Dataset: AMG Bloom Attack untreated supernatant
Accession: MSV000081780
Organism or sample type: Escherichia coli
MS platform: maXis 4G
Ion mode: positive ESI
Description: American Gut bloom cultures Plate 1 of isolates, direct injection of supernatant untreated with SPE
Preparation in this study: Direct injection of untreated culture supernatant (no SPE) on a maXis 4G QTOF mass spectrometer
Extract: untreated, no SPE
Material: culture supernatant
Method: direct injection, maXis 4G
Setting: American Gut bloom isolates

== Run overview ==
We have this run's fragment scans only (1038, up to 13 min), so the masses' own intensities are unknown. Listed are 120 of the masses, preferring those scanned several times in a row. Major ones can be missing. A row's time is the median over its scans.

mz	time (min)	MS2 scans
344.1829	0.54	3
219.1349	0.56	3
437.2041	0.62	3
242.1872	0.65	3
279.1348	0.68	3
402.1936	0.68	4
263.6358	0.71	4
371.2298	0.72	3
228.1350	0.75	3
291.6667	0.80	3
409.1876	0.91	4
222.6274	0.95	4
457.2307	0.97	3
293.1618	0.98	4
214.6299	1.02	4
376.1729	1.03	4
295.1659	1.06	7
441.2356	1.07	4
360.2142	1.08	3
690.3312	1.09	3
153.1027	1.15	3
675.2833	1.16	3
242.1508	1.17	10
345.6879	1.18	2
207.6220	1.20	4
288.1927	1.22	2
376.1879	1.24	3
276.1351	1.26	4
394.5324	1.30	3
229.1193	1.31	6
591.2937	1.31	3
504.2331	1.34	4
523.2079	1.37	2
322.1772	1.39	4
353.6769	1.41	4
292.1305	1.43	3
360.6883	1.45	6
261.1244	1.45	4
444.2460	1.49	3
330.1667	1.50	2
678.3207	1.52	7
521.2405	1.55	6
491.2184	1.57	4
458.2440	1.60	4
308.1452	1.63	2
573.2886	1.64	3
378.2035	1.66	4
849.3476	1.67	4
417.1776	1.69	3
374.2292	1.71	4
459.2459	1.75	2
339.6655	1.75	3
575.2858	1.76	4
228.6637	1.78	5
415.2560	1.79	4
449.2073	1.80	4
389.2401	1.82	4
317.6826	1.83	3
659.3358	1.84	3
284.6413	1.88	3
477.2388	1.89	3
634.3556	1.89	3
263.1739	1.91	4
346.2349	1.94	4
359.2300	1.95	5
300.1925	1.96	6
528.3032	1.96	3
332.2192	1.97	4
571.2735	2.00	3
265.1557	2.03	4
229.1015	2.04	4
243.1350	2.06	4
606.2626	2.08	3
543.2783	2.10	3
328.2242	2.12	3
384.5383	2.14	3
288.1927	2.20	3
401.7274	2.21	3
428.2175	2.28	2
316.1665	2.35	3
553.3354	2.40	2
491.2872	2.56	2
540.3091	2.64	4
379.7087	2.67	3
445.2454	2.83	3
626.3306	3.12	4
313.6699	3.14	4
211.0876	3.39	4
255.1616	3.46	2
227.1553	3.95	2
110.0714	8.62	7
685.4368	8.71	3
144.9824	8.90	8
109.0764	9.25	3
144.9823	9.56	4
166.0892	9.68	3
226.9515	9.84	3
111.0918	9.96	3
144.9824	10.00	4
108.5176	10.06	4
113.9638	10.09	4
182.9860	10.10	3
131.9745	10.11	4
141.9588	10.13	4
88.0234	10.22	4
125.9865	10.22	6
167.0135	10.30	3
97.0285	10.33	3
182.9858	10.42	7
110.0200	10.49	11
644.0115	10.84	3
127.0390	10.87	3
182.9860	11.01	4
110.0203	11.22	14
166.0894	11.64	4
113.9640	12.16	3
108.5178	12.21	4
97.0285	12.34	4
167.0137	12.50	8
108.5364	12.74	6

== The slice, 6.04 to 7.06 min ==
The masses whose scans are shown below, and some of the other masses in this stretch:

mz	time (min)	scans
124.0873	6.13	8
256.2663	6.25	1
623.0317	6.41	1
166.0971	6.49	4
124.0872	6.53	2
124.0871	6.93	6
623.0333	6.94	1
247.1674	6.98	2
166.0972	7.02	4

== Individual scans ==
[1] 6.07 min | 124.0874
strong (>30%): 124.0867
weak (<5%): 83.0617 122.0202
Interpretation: The ion is C6H10N3+. This scan alone may not settle the call.

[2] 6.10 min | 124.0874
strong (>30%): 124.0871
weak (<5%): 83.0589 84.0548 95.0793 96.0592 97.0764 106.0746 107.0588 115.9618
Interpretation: The ion is C6H10N3+.

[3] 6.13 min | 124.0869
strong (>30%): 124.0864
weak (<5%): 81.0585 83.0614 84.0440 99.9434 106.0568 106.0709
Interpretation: Ion formula probably C6H10N3+.

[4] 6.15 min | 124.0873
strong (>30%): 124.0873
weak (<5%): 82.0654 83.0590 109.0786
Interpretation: The ion is C6H10N3+. This scan alone may not settle the call.

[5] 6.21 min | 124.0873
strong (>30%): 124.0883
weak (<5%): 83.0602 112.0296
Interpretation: Ion formula probably C6H10N3+. This scan alone may not settle the call.

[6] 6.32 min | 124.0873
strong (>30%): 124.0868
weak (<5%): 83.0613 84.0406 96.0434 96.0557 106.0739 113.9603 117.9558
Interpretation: The ion is C6H10N3+.

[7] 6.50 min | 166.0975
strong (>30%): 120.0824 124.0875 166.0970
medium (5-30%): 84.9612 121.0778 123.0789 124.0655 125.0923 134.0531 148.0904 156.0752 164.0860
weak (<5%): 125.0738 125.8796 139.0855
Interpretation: Likely formula C8H11N3O ([M+H]+, ion C8H12N3O+). This scan alone may not settle the call.
Assigned peaks: m/z 166.0970 C8H12N3O+ (precursor); m/z 124.0875 C6H10N3+

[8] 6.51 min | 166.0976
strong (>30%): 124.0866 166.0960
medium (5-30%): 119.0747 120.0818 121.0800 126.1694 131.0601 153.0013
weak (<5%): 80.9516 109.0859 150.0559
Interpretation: Mass differences fit C2H2O to 124.0866. By mass alone: 124.0866 C6H10N3+, 120.0818 C8H10N+. Formula candidates: C8H12N3O+ 0.25. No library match.

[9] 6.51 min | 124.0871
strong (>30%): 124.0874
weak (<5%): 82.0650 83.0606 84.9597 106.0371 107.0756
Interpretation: The ion is C6H10N3+.

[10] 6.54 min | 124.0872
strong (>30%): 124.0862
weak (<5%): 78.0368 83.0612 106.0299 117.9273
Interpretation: Ion formula probably C6H10N3+.

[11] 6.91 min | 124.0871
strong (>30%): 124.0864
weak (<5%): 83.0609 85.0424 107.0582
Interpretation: The ion is C6H10N3+.

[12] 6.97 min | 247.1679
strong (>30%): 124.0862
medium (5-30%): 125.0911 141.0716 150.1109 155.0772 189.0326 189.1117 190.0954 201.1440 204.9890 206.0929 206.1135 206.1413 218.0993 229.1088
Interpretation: The ion is C12H19N6+. This scan alone may not settle the call.

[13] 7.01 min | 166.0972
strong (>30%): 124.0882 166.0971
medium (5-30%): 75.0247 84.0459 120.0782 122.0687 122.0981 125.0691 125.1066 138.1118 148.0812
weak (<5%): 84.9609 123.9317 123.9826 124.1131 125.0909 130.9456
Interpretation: Ion formula probably C8H12N3O+. This scan alone may not settle the call.

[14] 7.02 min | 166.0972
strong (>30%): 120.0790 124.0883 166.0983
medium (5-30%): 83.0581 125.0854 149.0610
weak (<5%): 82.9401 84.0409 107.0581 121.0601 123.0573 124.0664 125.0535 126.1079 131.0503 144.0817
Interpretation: The ion is C8H12N3O+. This scan alone may not settle the call.

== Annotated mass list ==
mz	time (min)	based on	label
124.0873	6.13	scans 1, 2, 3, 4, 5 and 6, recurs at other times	probably C6H10N3+ (perhaps background, or a peak's tail)
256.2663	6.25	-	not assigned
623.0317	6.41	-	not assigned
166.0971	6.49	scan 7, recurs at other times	probably C8H11N3O [M+H]+ (perhaps background, or a peak's tail)
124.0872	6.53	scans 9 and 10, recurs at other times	probably C6H10N3+ (perhaps background, or a peak's tail)
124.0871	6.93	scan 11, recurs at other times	probably C6H10N3+ (perhaps background, or a peak's tail)
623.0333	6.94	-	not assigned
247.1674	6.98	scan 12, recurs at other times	probably C12H19N6+ (perhaps background, or a peak's tail)
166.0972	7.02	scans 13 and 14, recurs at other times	tentatively C8H12N3O+ (perhaps background, or a peak's tail)